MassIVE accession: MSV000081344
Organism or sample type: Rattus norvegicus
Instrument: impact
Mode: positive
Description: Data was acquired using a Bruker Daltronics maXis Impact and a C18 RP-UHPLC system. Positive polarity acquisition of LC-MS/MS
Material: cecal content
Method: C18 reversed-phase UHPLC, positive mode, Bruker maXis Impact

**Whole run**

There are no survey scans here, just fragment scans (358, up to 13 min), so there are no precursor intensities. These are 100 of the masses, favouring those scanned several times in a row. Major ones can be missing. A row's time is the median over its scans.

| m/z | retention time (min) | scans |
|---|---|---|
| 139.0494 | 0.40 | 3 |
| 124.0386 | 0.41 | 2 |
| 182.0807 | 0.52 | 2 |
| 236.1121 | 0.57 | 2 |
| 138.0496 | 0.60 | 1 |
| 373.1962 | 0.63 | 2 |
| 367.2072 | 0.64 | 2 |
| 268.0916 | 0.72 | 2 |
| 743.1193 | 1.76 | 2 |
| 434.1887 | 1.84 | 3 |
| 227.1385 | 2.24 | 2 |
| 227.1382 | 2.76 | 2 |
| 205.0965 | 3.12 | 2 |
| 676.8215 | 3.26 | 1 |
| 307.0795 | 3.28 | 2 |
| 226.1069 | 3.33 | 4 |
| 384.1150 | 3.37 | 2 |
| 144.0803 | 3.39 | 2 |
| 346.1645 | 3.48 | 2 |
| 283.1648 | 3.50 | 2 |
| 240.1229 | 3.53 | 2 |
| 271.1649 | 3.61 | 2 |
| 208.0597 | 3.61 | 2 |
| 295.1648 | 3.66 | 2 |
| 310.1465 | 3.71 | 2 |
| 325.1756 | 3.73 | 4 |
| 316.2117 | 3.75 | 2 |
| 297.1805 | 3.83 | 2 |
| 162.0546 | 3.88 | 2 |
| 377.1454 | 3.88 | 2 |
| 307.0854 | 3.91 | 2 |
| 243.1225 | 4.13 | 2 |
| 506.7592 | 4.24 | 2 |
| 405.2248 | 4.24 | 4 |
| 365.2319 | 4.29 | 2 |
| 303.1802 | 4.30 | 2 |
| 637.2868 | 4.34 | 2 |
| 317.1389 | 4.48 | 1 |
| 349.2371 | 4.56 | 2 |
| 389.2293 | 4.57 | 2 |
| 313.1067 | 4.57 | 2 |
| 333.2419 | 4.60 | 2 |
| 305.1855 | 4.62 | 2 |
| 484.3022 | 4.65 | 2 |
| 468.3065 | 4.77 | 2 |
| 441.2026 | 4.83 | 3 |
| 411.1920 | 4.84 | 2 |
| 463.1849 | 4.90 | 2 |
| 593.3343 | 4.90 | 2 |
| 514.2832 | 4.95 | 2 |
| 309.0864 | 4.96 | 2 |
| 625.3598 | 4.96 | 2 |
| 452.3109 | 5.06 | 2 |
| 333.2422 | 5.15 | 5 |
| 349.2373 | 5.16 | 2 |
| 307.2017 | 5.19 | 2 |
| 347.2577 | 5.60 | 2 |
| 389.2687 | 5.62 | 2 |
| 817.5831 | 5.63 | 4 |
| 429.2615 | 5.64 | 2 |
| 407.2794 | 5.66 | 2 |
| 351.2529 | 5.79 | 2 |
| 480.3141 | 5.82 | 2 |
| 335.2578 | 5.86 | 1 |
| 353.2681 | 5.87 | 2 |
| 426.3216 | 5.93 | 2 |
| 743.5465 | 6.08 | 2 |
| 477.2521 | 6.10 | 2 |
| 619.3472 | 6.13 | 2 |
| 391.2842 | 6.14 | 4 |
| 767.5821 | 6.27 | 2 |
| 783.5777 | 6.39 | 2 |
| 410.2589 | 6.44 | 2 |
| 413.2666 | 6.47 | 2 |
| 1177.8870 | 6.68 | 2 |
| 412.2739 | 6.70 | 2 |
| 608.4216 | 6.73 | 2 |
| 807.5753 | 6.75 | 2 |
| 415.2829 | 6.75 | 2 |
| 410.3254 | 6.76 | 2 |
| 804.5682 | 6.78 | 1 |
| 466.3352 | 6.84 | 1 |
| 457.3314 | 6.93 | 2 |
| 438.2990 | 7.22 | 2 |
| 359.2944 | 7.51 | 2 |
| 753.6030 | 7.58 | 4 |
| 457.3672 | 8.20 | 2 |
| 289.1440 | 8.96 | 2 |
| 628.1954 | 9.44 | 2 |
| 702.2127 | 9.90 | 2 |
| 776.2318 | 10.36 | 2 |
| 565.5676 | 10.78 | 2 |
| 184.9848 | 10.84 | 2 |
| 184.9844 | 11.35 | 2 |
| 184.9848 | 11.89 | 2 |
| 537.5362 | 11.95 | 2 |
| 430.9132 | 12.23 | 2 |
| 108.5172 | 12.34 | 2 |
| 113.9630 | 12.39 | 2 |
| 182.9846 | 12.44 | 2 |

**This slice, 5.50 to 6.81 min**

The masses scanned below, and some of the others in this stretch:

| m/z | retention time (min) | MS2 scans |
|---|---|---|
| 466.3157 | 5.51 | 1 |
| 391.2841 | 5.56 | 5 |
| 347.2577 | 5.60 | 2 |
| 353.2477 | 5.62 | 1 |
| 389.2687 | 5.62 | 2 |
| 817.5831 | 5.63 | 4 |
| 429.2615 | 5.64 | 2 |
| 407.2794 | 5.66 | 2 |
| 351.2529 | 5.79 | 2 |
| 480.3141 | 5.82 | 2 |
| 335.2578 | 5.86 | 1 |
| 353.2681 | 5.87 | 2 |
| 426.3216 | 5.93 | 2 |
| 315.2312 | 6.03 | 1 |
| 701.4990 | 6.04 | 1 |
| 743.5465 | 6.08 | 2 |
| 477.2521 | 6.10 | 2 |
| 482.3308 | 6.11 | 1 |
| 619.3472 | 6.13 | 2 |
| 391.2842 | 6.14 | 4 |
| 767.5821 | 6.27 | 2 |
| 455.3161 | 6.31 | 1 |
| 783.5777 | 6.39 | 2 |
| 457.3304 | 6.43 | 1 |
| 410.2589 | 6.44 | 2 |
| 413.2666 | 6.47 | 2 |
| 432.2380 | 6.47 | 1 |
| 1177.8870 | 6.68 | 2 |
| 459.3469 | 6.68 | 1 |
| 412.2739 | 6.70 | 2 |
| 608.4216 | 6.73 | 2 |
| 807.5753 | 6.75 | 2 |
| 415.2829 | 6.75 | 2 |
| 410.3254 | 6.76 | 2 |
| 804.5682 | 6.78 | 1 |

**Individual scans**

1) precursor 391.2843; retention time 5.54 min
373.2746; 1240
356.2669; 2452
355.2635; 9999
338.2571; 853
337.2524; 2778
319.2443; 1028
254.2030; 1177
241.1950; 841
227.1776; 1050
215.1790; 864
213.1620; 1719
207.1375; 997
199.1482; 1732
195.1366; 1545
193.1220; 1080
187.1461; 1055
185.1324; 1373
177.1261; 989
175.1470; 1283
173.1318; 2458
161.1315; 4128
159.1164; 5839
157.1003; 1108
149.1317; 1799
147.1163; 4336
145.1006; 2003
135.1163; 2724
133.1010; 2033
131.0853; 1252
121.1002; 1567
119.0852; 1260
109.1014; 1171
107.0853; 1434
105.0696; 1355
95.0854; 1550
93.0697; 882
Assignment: Likely formula C24H38O4 ([M+H]+, ion C24H39O4+). Likely class: Steroids and steroid derivatives.
Peak formulas, by exact mass:
  m/z 93.0697 C7H9+
  m/z 95.0854 C7H11+
  m/z 105.0696 C8H9+
  m/z 107.0853 C8H11+
  m/z 109.1014 C8H13+
  m/z 119.0852 C9H11+
  m/z 121.1002 C9H13+
  m/z 131.0853 C10H11+
  m/z 133.1010 C10H13+
  m/z 135.1163 C10H15+
  m/z 145.1006 C11H13+
  m/z 147.1163 C11H15+
  m/z 149.1317 C11H17+
  m/z 157.1003 C12H13+
  m/z 159.1164 C12H15+
  m/z 161.1315 C12H17+
  m/z 173.1318 C13H17+
  m/z 175.1470 C13H19+
  m/z 177.1261 C12H17O+
  m/z 185.1324 C14H17+
  m/z 187.1461 C14H19+
  m/z 193.1220 C12H17O2+
  m/z 195.1366 C12H19O2+
  m/z 199.1482 C15H19+
  m/z 207.1375 C13H19O2+
  m/z 213.1620 C16H21+
  m/z 215.1790 C16H23+
  m/z 227.1776 C17H23+
  m/z 241.1950 C18H25+
  m/z 254.2030 C19H26+•
  m/z 337.2524 C24H33O+ (3 H2O lost)
  m/z 355.2635 C24H35O2+ (2 H2O lost)
Structure candidates, most likely first:
  CC(CCC(=O)O)C1CCC2C3CC(=O)C4CC(O)CCC4(C)C3CCC12C as [M+H]+ 16%
  3beta,7beta-Dihydroxychol-5-en-24-oic Acid, CC(CCC(=O)O)C1CCC2C3C(O)C=C4CC(O)CCC4(C)C3CCC12C as [M+H]+ 6%
  Muricholic acid, CC(CCC(=O)O)C1CCC2C3C(O)C(O)C4CC(O)CCC4(C)C3CCC12C as [M+H-H2O]+ 4%
  12alpha-hydroxy-3-oxo-5beta-cholan-24-oate, CC(CCC(=O)O)C1CCC2C3CCC4CC(=O)CCC4(C)C3CC(O)C12C as [M+H]+ 4%
  not listed 70%

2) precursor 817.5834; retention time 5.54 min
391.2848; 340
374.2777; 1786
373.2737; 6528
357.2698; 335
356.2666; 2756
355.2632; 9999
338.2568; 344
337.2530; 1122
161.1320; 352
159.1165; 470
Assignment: The ion is C48H81O10+.
Peak formulas, by exact mass:
  m/z 159.1165 C12H15+
  m/z 337.2530 C24H33O+
  m/z 355.2632 C24H35O2+
  m/z 373.2737 C24H37O3+

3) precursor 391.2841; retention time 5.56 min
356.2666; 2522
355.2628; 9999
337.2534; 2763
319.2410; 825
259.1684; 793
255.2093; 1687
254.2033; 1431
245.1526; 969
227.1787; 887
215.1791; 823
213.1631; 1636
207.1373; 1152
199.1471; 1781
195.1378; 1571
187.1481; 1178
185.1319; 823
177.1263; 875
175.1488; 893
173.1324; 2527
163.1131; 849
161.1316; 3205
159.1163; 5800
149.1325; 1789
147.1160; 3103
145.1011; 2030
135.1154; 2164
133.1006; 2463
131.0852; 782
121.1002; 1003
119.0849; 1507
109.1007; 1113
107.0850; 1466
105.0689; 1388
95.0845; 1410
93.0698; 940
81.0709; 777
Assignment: Likely formula C24H38O4 ([M+H]+, ion C24H39O4+). Likely class: Steroids and steroid derivatives.
Peak formulas, by exact mass:
  m/z 93.0698 C7H9+
  m/z 95.0845 C7H11+
  m/z 105.0689 C8H9+
  m/z 107.0850 C8H11+
  m/z 109.1007 C8H13+
  m/z 119.0849 C9H11+
  m/z 121.1002 C9H13+
  m/z 131.0852 C10H11+
  m/z 133.1006 C10H13+
  m/z 135.1154 C10H15+
  m/z 145.1011 C11H13+
  m/z 147.1160 C11H15+
  m/z 149.1325 C11H17+
  m/z 159.1163 C12H15+
  m/z 161.1316 C12H17+
  m/z 173.1324 C13H17+
  m/z 177.1263 C12H17O+
  m/z 185.1319 C14H17+
  m/z 187.1481 C14H19+
  m/z 195.1378 C12H19O2+
  m/z 199.1471 C15H19+
  m/z 207.1373 C13H19O2+
  m/z 213.1631 C16H21+
  m/z 215.1791 C16H23+
  m/z 227.1787 C17H23+
  m/z 245.1526 C16H21O2+
  m/z 254.2033 C19H26+•
  m/z 255.2093 C19H27+
  m/z 259.1684 C17H23O2+
  m/z 319.2410 C24H31+
  m/z 355.2628 C24H35O2+ (2 H2O lost)
Structure candidates, most likely first:
  CC(CCC(=O)O)C1CCC2C3CC(=O)C4CC(O)CCC4(C)C3CCC12C as [M+H]+ 16%
  3beta,7beta-Dihydroxychol-5-en-24-oic Acid, CC(CCC(=O)O)C1CCC2C3C(O)C=C4CC(O)CCC4(C)C3CCC12C as [M+H]+ 6%
  Muricholic acid, CC(CCC(=O)O)C1CCC2C3C(O)C(O)C4CC(O)CCC4(C)C3CCC12C as [M+H-H2O]+ 4%
  12alpha-hydroxy-3-oxo-5beta-cholan-24-oate, CC(CCC(=O)O)C1CCC2C3CCC4CC(=O)CCC4(C)C3CC(O)C12C as [M+H]+ 4%
  not listed 70%

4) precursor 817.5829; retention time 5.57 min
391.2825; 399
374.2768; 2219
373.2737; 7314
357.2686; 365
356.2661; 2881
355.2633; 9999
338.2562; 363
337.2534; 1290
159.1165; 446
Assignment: The ion is C48H81O10+. Likely class: Steroids and steroid derivatives.
Peak formulas, by exact mass:
  m/z 159.1165 C12H15+
  m/z 355.2633 C24H35O2+
  m/z 373.2737 C24H37O3+

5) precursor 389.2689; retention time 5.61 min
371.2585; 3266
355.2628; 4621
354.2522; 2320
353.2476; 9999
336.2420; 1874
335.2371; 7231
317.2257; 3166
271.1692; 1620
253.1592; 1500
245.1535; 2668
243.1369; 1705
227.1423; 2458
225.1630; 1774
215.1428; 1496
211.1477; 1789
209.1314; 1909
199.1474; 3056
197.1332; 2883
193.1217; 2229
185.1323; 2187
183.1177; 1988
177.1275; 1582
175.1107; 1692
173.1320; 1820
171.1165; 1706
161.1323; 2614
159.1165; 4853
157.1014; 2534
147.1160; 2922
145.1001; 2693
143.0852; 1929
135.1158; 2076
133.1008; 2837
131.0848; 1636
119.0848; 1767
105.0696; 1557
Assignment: The ion is C24H37O4+.
Peak formulas, by exact mass:
  m/z 105.0696 C8H9+
  m/z 119.0848 C9H11+
  m/z 131.0848 C10H11+
  m/z 133.1008 C10H13+
  m/z 135.1158 C10H15+
  m/z 143.0852 C11H11+
  m/z 145.1001 C11H13+
  m/z 147.1160 C11H15+
  m/z 157.1014 C12H13+
  m/z 159.1165 C12H15+
  m/z 161.1323 C12H17+
  m/z 171.1165 C13H15+
  m/z 173.1320 C13H17+
  m/z 175.1107 C12H15O+
  m/z 177.1275 C12H17O+
  m/z 185.1323 C14H17+
  m/z 193.1217 C12H17O2+
  m/z 199.1474 C15H19+
  m/z 209.1314 C16H17+
  m/z 211.1477 C16H19+
  m/z 215.1428 C15H19O+
  m/z 225.1630 C17H21+
  m/z 227.1423 C16H19O+
  m/z 243.1369 C16H19O2+
  m/z 245.1535 C16H21O2+
  m/z 271.1692 C18H23O2+
  m/z 317.2257 C24H29+
  m/z 335.2371 C24H31O+ (3 H2O lost)
  m/z 353.2476 C24H33O2+ (2 H2O lost)
  m/z 371.2585 C24H35O3+ (H2O lost)

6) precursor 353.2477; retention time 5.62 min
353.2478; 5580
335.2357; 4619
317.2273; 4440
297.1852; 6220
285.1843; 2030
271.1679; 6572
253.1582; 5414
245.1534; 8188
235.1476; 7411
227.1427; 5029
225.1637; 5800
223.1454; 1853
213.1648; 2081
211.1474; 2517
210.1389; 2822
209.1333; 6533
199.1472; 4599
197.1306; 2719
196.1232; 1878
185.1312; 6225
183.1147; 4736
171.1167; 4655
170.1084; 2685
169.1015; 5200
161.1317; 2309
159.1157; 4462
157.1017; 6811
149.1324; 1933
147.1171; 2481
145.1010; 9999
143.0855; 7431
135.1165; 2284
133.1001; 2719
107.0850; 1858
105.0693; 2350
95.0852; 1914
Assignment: The ion is C24H33O2+. A better scan would help confirm this.
Peak formulas, by exact mass:
  m/z 95.0852 C7H11+
  m/z 105.0693 C8H9+
  m/z 107.0850 C8H11+
  m/z 133.1001 C10H13+
  m/z 135.1165 C10H15+
  m/z 143.0855 C11H11+
  m/z 145.1010 C11H13+
  m/z 147.1171 C11H15+
  m/z 149.1324 C11H17+
  m/z 159.1157 C12H15+
  m/z 161.1317 C12H17+
  m/z 169.1015 C13H13+
  m/z 170.1084 C13H14+•
  m/z 171.1167 C13H15+
  m/z 185.1312 C14H17+
  m/z 196.1232 C15H16+•
  m/z 197.1306 C15H17+
  m/z 199.1472 C15H19+
  m/z 211.1474 C16H19+
  m/z 225.1637 C17H21+
  m/z 227.1427 C16H19O+
  m/z 235.1476 C18H19+
  m/z 245.1534 C16H21O2+
  m/z 253.1582 C18H21O+
  m/z 271.1679 C18H23O2+ (C6H10 lost)
  m/z 285.1843 C19H25O2+ (C5H8 lost)
  m/z 297.1852 C20H25O2+ (C4H8 lost)
  m/z 335.2357 C24H31O+ (H2O lost)
  m/z 353.2478 precursor

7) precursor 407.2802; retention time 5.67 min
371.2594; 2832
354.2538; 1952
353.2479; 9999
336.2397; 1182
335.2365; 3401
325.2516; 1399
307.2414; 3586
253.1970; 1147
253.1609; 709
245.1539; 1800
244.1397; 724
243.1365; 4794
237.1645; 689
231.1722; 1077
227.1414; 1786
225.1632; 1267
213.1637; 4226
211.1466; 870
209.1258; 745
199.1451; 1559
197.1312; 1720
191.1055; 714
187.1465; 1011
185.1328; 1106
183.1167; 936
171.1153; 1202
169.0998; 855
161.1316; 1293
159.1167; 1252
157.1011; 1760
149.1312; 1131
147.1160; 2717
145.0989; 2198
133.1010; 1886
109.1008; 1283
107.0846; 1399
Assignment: Formula C24H38O5, ion [M+H]+. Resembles 3-alpha-7-beta-12-keto (CC(CCC(=O)O)C1CCC2C3C(O)CC4CC(O)CCC4(C)C3CC(=O)C12C) but not peak for peak; possibly an isomer.
Peak formulas, by exact mass:
  m/z 107.0846 C8H11+
  m/z 109.1008 C8H13+
  m/z 133.1010 C10H13+
  m/z 147.1160 C11H15+
  m/z 157.1011 C12H13+
  m/z 159.1167 C12H15+
  m/z 161.1316 C12H17+
  m/z 169.0998 C13H13+
  m/z 171.1153 C13H15+
  m/z 183.1167 C14H15+
  m/z 185.1328 C14H17+
  m/z 191.1055 C12H15O2+
  m/z 197.1312 C15H17+
  m/z 211.1466 C16H19+
  m/z 213.1637 C16H21+
  m/z 231.1722 C16H23O+
  m/z 245.1539 C16H21O2+
  m/z 307.2414 C23H31+
  m/z 325.2516 C23H33O+
  m/z 335.2365 C24H31O+
  m/z 353.2479 C24H33O2+ (3 H2O lost)

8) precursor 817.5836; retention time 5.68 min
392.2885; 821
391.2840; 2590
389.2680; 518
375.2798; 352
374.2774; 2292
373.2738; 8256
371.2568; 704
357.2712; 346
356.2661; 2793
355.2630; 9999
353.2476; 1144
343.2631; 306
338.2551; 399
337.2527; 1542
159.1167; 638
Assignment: The ion is C48H81O10+. Likely class: Steroids and steroid derivatives.
Peak formulas, by exact mass:
  m/z 159.1167 C12H15+
  m/z 337.2527 C24H33O+
  m/z 353.2476 C24H33O2+
  m/z 355.2630 C24H35O2+
  m/z 371.2568 C24H35O3+
  m/z 373.2738 C24H37O3+
  m/z 389.2680 C24H37O4+
  m/z 391.2840 C24H39O4+

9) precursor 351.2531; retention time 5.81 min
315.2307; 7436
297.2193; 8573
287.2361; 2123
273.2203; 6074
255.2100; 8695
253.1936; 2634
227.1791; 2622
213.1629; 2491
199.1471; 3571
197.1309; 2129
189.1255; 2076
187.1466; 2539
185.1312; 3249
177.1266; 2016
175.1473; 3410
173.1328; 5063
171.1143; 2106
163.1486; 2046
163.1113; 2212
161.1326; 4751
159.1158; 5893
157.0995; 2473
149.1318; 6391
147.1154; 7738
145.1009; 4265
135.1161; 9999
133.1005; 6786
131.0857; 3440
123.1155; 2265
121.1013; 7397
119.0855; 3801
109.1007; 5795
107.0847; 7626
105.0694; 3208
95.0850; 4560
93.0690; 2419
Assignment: Likely formula C21H34O4 ([M+H]+, ion C21H35O4+).
Peak formulas, by exact mass:
  m/z 93.0690 C7H9+
  m/z 95.0850 C7H11+
  m/z 105.0694 C8H9+
  m/z 107.0847 C8H11+
  m/z 109.1007 C8H13+
  m/z 119.0855 C9H11+
  m/z 121.1013 C9H13+
  m/z 123.1155 C9H15+
  m/z 131.0857 C10H11+
  m/z 133.1005 C10H13+
  m/z 135.1161 C10H15+
  m/z 145.1009 C11H13+
  m/z 147.1154 C11H15+
  m/z 149.1318 C11H17+
  m/z 157.0995 C12H13+
  m/z 159.1158 C12H15+
  m/z 161.1326 C12H17+
  m/z 163.1113 C11H15O+
  m/z 173.1328 C13H17+
  m/z 175.1473 C13H19+
  m/z 177.1266 C12H17O+
  m/z 185.1312 C14H17+
  m/z 187.1466 C14H19+
  m/z 189.1255 C13H17O+
  m/z 253.1936 C19H25+
  m/z 255.2100 C19H27+
  m/z 273.2203 C19H29O+ (C2H6O3 lost)
  m/z 287.2361 C20H31O+ (CH2O2 + H2O lost)
  m/z 297.2193 C21H29O+ (3 H2O lost)
  m/z 315.2307 C21H31O2+ (2 H2O lost)

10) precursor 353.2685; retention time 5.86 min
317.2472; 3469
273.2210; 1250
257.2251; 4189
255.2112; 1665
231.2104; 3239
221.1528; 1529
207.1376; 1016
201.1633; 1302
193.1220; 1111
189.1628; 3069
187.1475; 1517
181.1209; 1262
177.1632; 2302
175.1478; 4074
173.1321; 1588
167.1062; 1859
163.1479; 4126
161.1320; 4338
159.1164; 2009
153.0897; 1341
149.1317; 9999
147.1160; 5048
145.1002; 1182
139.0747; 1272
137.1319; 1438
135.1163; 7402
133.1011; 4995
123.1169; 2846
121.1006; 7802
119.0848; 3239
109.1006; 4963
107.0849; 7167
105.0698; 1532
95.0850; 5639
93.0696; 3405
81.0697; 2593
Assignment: Likely formula C21H36O4 ([M+H]+, ion C21H37O4+).
Peak formulas, by exact mass:
  m/z 81.0697 C6H9+
  m/z 93.0696 C7H9+
  m/z 95.0850 C7H11+
  m/z 105.0698 C8H9+
  m/z 107.0849 C8H11+
  m/z 109.1006 C8H13+
  m/z 119.0848 C9H11+
  m/z 121.1006 C9H13+
  m/z 123.1169 C9H15+
  m/z 133.1011 C10H13+
  m/z 135.1163 C10H15+
  m/z 137.1319 C10H17+
  m/z 139.0747 C8H11O2+
  m/z 145.1002 C11H13+
  m/z 147.1160 C11H15+
  m/z 149.1317 C11H17+
  m/z 153.0897 C9H13O2+
  m/z 159.1164 C12H15+
  m/z 161.1320 C12H17+
  m/z 163.1479 C12H19+
  m/z 167.1062 C10H15O2+
  m/z 173.1321 C13H17+
  m/z 175.1478 C13H19+
  m/z 177.1632 C13H21+
  m/z 181.1209 C11H17O2+
  m/z 187.1475 C14H19+
  m/z 189.1628 C14H21+
  m/z 193.1220 C12H17O2+
  m/z 207.1376 C13H19O2+
  m/z 221.1528 C14H21O2+
  m/z 231.2104 C17H27+
  m/z 255.2112 C19H27+
  m/z 257.2251 C19H29+
  m/z 273.2210 C19H29O+
  m/z 317.2472 C21H33O2+ (2 H2O lost)

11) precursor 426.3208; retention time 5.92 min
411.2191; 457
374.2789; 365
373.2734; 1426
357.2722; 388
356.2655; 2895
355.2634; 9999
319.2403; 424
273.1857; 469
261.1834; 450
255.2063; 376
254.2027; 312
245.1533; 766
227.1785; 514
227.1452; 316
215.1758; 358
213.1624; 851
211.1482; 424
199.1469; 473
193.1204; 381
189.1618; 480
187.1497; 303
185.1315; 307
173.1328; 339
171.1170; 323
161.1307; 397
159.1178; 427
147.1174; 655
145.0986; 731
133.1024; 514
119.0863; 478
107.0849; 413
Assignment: Likely formula C24H40O5 ([M+NH4]+, ion C24H44NO5+). A better scan would help confirm this.
Peak formulas, by exact mass:
  m/z 107.0849 C8H11+
  m/z 189.1618 C14H21+
  m/z 199.1469 C15H19+
  m/z 211.1482 C16H19+
  m/z 213.1624 C16H21+
  m/z 227.1785 C17H23+
  m/z 355.2634 C24H35O2+
  m/z 373.2734 C24H37O3+ (2 H2O + NH3 lost)
Structure candidates for C24H40O5 [M+NH4]+, most likely first:
  1beta,3alpha,7alpha-Trihydroxy-5beta-cholan-24-oic Acid, CC(CCC(=O)O)C1CCC2C3C(O)CC4CC(O)CC(O)C4(C)C3CCC12C 8%
  3a,7a,14a-(OH)3-5b-cholanic acid, CC(CCC(=O)O)C1CCC2(O)C3C(O)CC4CC(O)CCC4(C)C3CCC12C 5%
  avicholic acid, CC(CCC(=O)O)C1C(O)CC2C3C(O)CC4CC(O)CCC4(C)C3CCC21C 3%
  CC(CCC(=O)O)C1CC(O)C2C3CCC4CC(O)CCC4(C)C3C(O)CC12C 3%
  cholic acid, CC(CCC(=O)O)C1CCC2C3C(O)CC4CC(O)CCC4(C)C3CC(O)C12C 3%
  not listed 78%

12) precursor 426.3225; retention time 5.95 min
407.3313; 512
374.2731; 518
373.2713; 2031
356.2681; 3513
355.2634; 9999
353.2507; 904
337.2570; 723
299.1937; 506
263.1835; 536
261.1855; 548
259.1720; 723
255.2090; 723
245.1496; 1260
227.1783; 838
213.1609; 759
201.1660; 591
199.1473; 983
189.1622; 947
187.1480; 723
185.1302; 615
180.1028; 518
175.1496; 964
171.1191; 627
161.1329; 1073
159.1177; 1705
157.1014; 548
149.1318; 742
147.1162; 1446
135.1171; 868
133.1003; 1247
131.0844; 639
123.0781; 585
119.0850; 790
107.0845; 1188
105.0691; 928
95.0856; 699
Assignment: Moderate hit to cholic acid, CC(CCC(=O)O)C1CCC2C3C(O)CC4CC(O)CCC4(C)C3CC(O)C12C; C24H40O5 as [M+NH4]+. The formula is firmer than the structure.
Peak formulas, by exact mass:
  m/z 95.0856 C7H11+
  m/z 105.0691 C8H9+
  m/z 107.0845 C8H11+
  m/z 119.0850 C9H11+
  m/z 131.0844 C10H11+
  m/z 133.1003 C10H13+
  m/z 135.1171 C10H15+
  m/z 147.1162 C11H15+
  m/z 157.1014 C12H13+
  m/z 199.1473 C15H19+
  m/z 227.1783 C17H23+
  m/z 355.2634 C24H35O2+
  m/z 373.2713 C24H37O3+ (2 H2O + NH3 lost)

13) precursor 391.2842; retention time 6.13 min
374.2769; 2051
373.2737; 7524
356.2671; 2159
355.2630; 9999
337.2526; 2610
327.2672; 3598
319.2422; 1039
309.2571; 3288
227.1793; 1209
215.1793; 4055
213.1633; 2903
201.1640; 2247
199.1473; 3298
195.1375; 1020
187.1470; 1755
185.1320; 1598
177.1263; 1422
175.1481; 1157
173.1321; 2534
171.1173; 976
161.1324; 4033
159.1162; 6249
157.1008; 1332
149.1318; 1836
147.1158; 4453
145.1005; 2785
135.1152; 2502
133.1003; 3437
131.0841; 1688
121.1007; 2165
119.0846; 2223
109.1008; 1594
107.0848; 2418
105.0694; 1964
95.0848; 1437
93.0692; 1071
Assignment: Likely formula C24H38O4 ([M+H]+, ion C24H39O4+). Likely class: Steroids and steroid derivatives.
Peak formulas, by exact mass:
  m/z 93.0692 C7H9+
  m/z 95.0848 C7H11+
  m/z 105.0694 C8H9+
  m/z 107.0848 C8H11+
  m/z 109.1008 C8H13+
  m/z 119.0846 C9H11+
  m/z 121.1007 C9H13+
  m/z 131.0841 C10H11+
  m/z 133.1003 C10H13+
  m/z 145.1005 C11H13+
  m/z 147.1158 C11H15+
  m/z 149.1318 C11H17+
  m/z 157.1008 C12H13+
  m/z 159.1162 C12H15+
  m/z 161.1324 C12H17+
  m/z 173.1321 C13H17+
  m/z 175.1481 C13H19+
  m/z 177.1263 C12H17O+
  m/z 185.1320 C14H17+
  m/z 187.1470 C14H19+
  m/z 195.1375 C12H19O2+
  m/z 199.1473 C15H19+
  m/z 201.1640 C15H21+
  m/z 213.1633 C16H21+
  m/z 215.1793 C16H23+
  m/z 227.1793 C17H23+
  m/z 309.2571 C23H33+
  m/z 319.2422 C24H31+
  m/z 327.2672 C23H35O+ (CH2O2 + H2O lost)
  m/z 337.2526 C24H33O+ (3 H2O lost)
  m/z 355.2630 C24H35O2+ (2 H2O lost)
  m/z 373.2737 C24H37O3+ (H2O lost)
Structure candidates for C24H38O4 [M+H]+, most likely first:
  CC(CCC(=O)O)C1CCC2C3CC(=O)C4CC(O)CCC4(C)C3CCC12C 9%
  3beta,7beta-Dihydroxychol-5-en-24-oic Acid, CC(CCC(=O)O)C1CCC2C3C(O)C=C4CC(O)CCC4(C)C3CCC12C 5%
  not listed 86%

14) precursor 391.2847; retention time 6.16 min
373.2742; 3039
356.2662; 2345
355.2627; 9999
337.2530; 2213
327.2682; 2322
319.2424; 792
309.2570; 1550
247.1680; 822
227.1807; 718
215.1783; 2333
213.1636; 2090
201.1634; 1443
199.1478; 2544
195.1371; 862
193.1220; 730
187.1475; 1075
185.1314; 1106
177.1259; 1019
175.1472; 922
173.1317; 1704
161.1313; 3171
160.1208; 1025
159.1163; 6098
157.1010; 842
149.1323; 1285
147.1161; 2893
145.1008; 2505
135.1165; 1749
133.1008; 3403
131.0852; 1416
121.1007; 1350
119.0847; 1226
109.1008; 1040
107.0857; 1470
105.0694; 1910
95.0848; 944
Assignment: Likely formula C24H38O4 ([M+H]+, ion C24H39O4+).
Peak formulas, by exact mass:
  m/z 95.0848 C7H11+
  m/z 105.0694 C8H9+
  m/z 107.0857 C8H11+
  m/z 109.1008 C8H13+
  m/z 119.0847 C9H11+
  m/z 121.1007 C9H13+
  m/z 131.0852 C10H11+
  m/z 133.1008 C10H13+
  m/z 135.1165 C10H15+
  m/z 145.1008 C11H13+
  m/z 147.1161 C11H15+
  m/z 149.1323 C11H17+
  m/z 157.1010 C12H13+
  m/z 159.1163 C12H15+
  m/z 161.1313 C12H17+
  m/z 173.1317 C13H17+
  m/z 175.1472 C13H19+
  m/z 177.1259 C12H17O+
  m/z 185.1314 C14H17+
  m/z 187.1475 C14H19+
  m/z 193.1220 C12H17O2+
  m/z 195.1371 C12H19O2+
  m/z 199.1478 C15H19+
  m/z 201.1634 C15H21+
  m/z 213.1636 C16H21+
  m/z 215.1783 C16H23+
  m/z 247.1680 C16H23O2+
  m/z 309.2570 C23H33+
  m/z 319.2424 C24H31+
  m/z 327.2682 C23H35O+ (CH2O2 + H2O lost)
  m/z 337.2530 C24H33O+ (3 H2O lost)
  m/z 355.2627 C24H35O2+ (2 H2O lost)
  m/z 373.2742 C24H37O3+ (H2O lost)
Structure candidates, most likely first:
  CC(CCC(=O)O)C1CCC2C3CC(=O)C4CC(O)CCC4(C)C3CCC12C as [M+H]+ 16%
  3beta,7beta-Dihydroxychol-5-en-24-oic Acid, CC(CCC(=O)O)C1CCC2C3C(O)C=C4CC(O)CCC4(C)C3CCC12C as [M+H]+ 6%
  Muricholic acid, CC(CCC(=O)O)C1CCC2C3C(O)C(O)C4CC(O)CCC4(C)C3CCC12C as [M+H-H2O]+ 4%
  12alpha-hydroxy-3-oxo-5beta-cholan-24-oate, CC(CCC(=O)O)C1CCC2C3CCC4CC(=O)CCC4(C)C3CC(O)C12C as [M+H]+ 4%
  not listed 70%

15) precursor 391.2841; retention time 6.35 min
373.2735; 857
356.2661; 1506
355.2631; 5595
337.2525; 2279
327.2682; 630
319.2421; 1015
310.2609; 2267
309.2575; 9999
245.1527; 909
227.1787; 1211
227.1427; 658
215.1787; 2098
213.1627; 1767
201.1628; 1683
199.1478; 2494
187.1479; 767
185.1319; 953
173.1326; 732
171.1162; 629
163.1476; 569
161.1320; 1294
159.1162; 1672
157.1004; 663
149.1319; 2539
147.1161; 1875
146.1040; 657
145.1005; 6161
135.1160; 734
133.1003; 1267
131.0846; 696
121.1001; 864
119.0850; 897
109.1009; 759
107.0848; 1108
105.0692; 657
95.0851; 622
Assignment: Level 2: 12-Ketolithocholic acid | C24H38O4 | [M+H]+ | C1(C(C)CCC(=O)O)CCC2C3CCC4CC(O)CCC4(C)C3CC(=O)C12C.
Peak formulas, by exact mass:
  m/z 95.0851 C7H11+
  m/z 105.0692 C8H9+
  m/z 107.0848 C8H11+
  m/z 109.1009 C8H13+
  m/z 119.0850 C9H11+
  m/z 121.1001 C9H13+
  m/z 131.0846 C10H11+
  m/z 133.1003 C10H13+
  m/z 135.1160 C10H15+
  m/z 145.1005 C11H13+
  m/z 147.1161 C11H15+
  m/z 149.1319 C11H17+
  m/z 157.1004 C12H13+
  m/z 159.1162 C12H15+
  m/z 161.1320 C12H17+
  m/z 163.1476 C12H19+
  m/z 171.1162 C13H15+
  m/z 173.1326 C13H17+
  m/z 185.1319 C14H17+
  m/z 187.1479 C14H19+
  m/z 199.1478 C15H19+
  m/z 201.1628 C15H21+
  m/z 213.1627 C16H21+
  m/z 215.1787 C16H23+
  m/z 227.1787 C17H23+
  m/z 245.1527 C16H21O2+
  m/z 309.2575 C23H33+
  m/z 319.2421 C24H31+
  m/z 327.2682 C23H35O+ (CH2O2 + H2O lost)
  m/z 337.2525 C24H33O+ (3 H2O lost)
  m/z 355.2631 C24H35O2+ (2 H2O lost)
  m/z 373.2735 C24H37O3+ (H2O lost)

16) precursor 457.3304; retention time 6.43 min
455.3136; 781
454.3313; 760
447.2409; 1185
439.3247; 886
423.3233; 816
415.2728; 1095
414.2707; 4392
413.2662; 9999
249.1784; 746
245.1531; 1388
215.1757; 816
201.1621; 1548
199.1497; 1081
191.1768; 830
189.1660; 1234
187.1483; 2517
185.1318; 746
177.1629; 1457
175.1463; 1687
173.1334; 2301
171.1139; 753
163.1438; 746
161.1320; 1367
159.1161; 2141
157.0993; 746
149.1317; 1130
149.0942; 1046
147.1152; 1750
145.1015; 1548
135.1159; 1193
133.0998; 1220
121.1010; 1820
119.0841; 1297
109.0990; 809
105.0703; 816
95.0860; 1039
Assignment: Ion formula probably C29H45O4+.
Peak formulas, by exact mass:
  m/z 95.0860 C7H11+
  m/z 105.0703 C8H9+
  m/z 119.0841 C9H11+
  m/z 121.1010 C9H13+
  m/z 133.0998 C10H13+
  m/z 135.1159 C10H15+
  m/z 145.1015 C11H13+
  m/z 147.1152 C11H15+
  m/z 149.1317 C11H17+
  m/z 159.1161 C12H15+
  m/z 161.1320 C12H17+
  m/z 175.1463 C13H19+
  m/z 177.1629 C13H21+
  m/z 185.1318 C14H17+
  m/z 187.1483 C14H19+
  m/z 201.1621 C15H21+
  m/z 245.1531 C16H21O2+
  m/z 413.2662 C26H37O4+ (C3H8 lost)

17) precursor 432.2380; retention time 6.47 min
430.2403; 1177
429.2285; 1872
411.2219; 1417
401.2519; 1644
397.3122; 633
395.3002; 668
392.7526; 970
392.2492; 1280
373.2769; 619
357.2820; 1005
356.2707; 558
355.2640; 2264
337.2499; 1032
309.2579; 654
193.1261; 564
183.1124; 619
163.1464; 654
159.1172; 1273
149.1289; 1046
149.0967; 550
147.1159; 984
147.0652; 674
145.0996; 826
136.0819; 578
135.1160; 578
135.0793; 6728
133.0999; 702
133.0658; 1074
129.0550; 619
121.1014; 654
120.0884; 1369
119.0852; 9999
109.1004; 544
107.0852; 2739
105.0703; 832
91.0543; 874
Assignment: Ion formula probably C24H34NO6+.
Peak formulas, by exact mass:
  m/z 91.0543 C7H7+
  m/z 105.0703 C8H9+
  m/z 107.0852 C8H11+
  m/z 109.1004 C8H13+
  m/z 119.0852 C9H11+
  m/z 121.1014 C9H13+
  m/z 129.0550 C6H9O3+
  m/z 133.0999 C10H13+
  m/z 135.0793 C9H11O+
  m/z 135.1160 C10H15+
  m/z 145.0996 C11H13+
  m/z 147.0652 C6H11O4+
  m/z 147.1159 C11H15+

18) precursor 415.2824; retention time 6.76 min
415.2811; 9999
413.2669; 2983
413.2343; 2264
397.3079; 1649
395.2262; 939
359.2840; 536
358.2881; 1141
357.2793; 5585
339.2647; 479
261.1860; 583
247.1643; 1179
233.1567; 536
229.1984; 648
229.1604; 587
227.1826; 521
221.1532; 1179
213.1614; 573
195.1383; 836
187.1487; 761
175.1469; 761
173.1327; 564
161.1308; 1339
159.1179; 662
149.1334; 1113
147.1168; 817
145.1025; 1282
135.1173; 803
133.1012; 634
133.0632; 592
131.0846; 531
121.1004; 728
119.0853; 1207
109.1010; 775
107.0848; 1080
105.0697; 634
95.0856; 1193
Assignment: Likely ChenoDeoxyCholic acid, CC(CCC(=O)O)C1CCC2C3C(O)CC4CC(O)CCC4(C)C3CCC12C or a close isomer (C24H40O4, [M+Na]+). Likely class: Steroids and steroid derivatives.
Peak formulas, by exact mass:
  m/z 95.0856 C7H11+
  m/z 105.0697 C8H9+
  m/z 107.0848 C8H11+
  m/z 109.1010 C8H13+
  m/z 119.0853 C9H11+
  m/z 121.1004 C9H13+
  m/z 131.0846 C10H11+
  m/z 133.0632 C9H9O+
  m/z 133.1012 C10H13+
  m/z 147.1168 C11H15+
  m/z 161.1308 C12H17+
  m/z 173.1327 C13H17+
  m/z 175.1469 C13H19+
  m/z 195.1383 C12H19O2+
  m/z 221.1532 C14H21O2+
  m/z 247.1643 C14H24NaO2+
  m/z 357.2793 C24H37O2+
  m/z 415.2811 precursor

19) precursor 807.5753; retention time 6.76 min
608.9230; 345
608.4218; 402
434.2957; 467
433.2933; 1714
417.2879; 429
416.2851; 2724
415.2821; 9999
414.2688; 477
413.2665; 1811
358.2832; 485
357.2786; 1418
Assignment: Comes out with scan 18, and the two masses fit one molecule, C24H40O4, as [M+Na]+ there and [2M+Na]+ here. So this ion is probably C48H80NaO8+.
Peak formulas, by exact mass:
  m/z 357.2786 C24H37O2+

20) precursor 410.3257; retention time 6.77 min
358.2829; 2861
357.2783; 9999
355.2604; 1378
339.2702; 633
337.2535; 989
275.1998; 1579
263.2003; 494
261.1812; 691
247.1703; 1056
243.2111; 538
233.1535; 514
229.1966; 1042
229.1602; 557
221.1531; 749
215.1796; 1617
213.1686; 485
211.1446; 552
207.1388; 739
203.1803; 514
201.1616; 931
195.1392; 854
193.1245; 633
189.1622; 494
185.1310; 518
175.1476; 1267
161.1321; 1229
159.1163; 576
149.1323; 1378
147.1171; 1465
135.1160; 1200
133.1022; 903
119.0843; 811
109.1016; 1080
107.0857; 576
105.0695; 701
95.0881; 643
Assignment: Comes out with scan 18, and the two masses fit one molecule, C24H40O4, as [M+Na]+ there and [M+NH4]+ here. Without that clue: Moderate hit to Deoxycholic acid, CC(CCC(=O)O)C1CCC2C3CCC4CC(O)CCC4(C)C3CC(O)C12C; C24H40O4 as [M+NH4]+. The formula is firmer than the structure. The spectrum does not separate it from ChenoDeoxyCholic acid (CC(CCC(=O)O)C1CCC2C3C(O)CC4CC(O)CCC4(C)C3CCC12C).
Peak formulas, by exact mass:
  m/z 105.0695 C8H9+
  m/z 107.0857 C8H11+
  m/z 109.1016 C8H13+
  m/z 119.0843 C9H11+
  m/z 135.1160 C10H15+
  m/z 147.1171 C11H15+
  m/z 149.1323 C11H17+
  m/z 159.1163 C12H15+
  m/z 161.1321 C12H17+
  m/z 175.1476 C13H19+
  m/z 189.1622 C14H21+
  m/z 215.1796 C16H23+
  m/z 221.1531 C14H21O2+
  m/z 357.2783 C24H37O2+ (2 H2O + NH3 lost)

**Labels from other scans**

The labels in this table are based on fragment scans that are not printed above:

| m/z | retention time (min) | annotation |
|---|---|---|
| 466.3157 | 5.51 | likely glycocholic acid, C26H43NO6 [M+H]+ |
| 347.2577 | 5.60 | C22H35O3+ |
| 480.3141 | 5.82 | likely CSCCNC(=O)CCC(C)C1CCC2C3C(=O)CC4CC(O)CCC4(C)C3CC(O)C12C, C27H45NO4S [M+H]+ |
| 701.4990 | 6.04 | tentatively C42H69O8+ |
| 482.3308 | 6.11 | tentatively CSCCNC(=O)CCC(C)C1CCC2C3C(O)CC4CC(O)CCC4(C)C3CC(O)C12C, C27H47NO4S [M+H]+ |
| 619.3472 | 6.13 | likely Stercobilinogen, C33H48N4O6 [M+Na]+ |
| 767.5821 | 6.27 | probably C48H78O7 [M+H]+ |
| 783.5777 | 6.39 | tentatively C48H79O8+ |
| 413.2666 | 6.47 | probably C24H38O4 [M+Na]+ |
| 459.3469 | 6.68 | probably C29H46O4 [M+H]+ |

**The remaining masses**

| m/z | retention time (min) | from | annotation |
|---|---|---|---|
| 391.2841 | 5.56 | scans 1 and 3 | probably C24H38O4 [M+H]+ |
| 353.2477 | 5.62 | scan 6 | probably C24H33O2+ |
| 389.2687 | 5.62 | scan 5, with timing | probably [M+H-H2O]+ of the molecule that gives 407.2794 (tentatively 3-alpha-7-beta-12-keto or an isomer) |
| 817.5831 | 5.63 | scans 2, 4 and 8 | C48H81O10+ |
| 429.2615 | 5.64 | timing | probably [M+Na]+ of the molecule that gives 407.2794 (tentatively 3-alpha-7-beta-12-keto or an isomer) |
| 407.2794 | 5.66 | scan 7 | tentatively 3-alpha-7-beta-12-keto or an isomer, C24H38O5 [M+H]+ |
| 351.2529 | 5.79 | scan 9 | probably C21H34O4 [M+H]+ |
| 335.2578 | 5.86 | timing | probably [M+H-H2O]+ of the molecule that gives 353.2681 (C21H36O4) |
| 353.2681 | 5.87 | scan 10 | probably C21H36O4 [M+H]+ |
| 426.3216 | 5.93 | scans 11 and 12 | tentatively cholic acid or an isomer, C24H40O5 [M+NH4]+ |
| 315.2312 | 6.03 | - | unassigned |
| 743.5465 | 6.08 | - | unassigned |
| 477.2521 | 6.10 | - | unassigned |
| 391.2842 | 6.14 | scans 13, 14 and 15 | putatively 12-Ketolithocholic acid, C24H38O4 [M+H]+ |
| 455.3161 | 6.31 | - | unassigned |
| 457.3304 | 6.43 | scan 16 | tentatively C29H45O4+ |
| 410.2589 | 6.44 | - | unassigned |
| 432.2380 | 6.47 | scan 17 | tentatively C24H34NO6+ |
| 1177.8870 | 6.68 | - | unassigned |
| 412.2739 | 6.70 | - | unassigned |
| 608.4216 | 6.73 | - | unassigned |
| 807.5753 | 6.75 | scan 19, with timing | probably [2M+Na]+ of the molecule that gives 415.2829 (likely ChenoDeoxyCholic acid or an isomer) |
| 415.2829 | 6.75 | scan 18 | likely ChenoDeoxyCholic acid or an isomer, C24H40O4 [M+Na]+ |
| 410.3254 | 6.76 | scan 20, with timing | tentatively Deoxycholic acid or an isomer, C24H40O4 [M+NH4]+, though it may just be [M+NH4]+ of the molecule that gives 415.2829 (likely ChenoDeoxyCholic acid or an isomer) |
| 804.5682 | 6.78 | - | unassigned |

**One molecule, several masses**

- At 5.66 min, 3 masses probably come from one molecule, tentatively 3-alpha-7-beta-12-keto or an isomer (C24H38O5): 407.2794 [M+H]+, 429.2615 [M+Na]+ and 389.2687 [M+H-H2O]+.
- At 5.87 min, 2 masses probably come from one molecule, C21H36O4: 353.2681 [M+H]+ and 335.2578 [M+H-H2O]+.
- At 6.75 min, 2 masses probably come from one molecule, likely ChenoDeoxyCholic acid or an isomer (C24H40O4): 415.2829 [M+Na]+ and 807.5753 [2M+Na]+.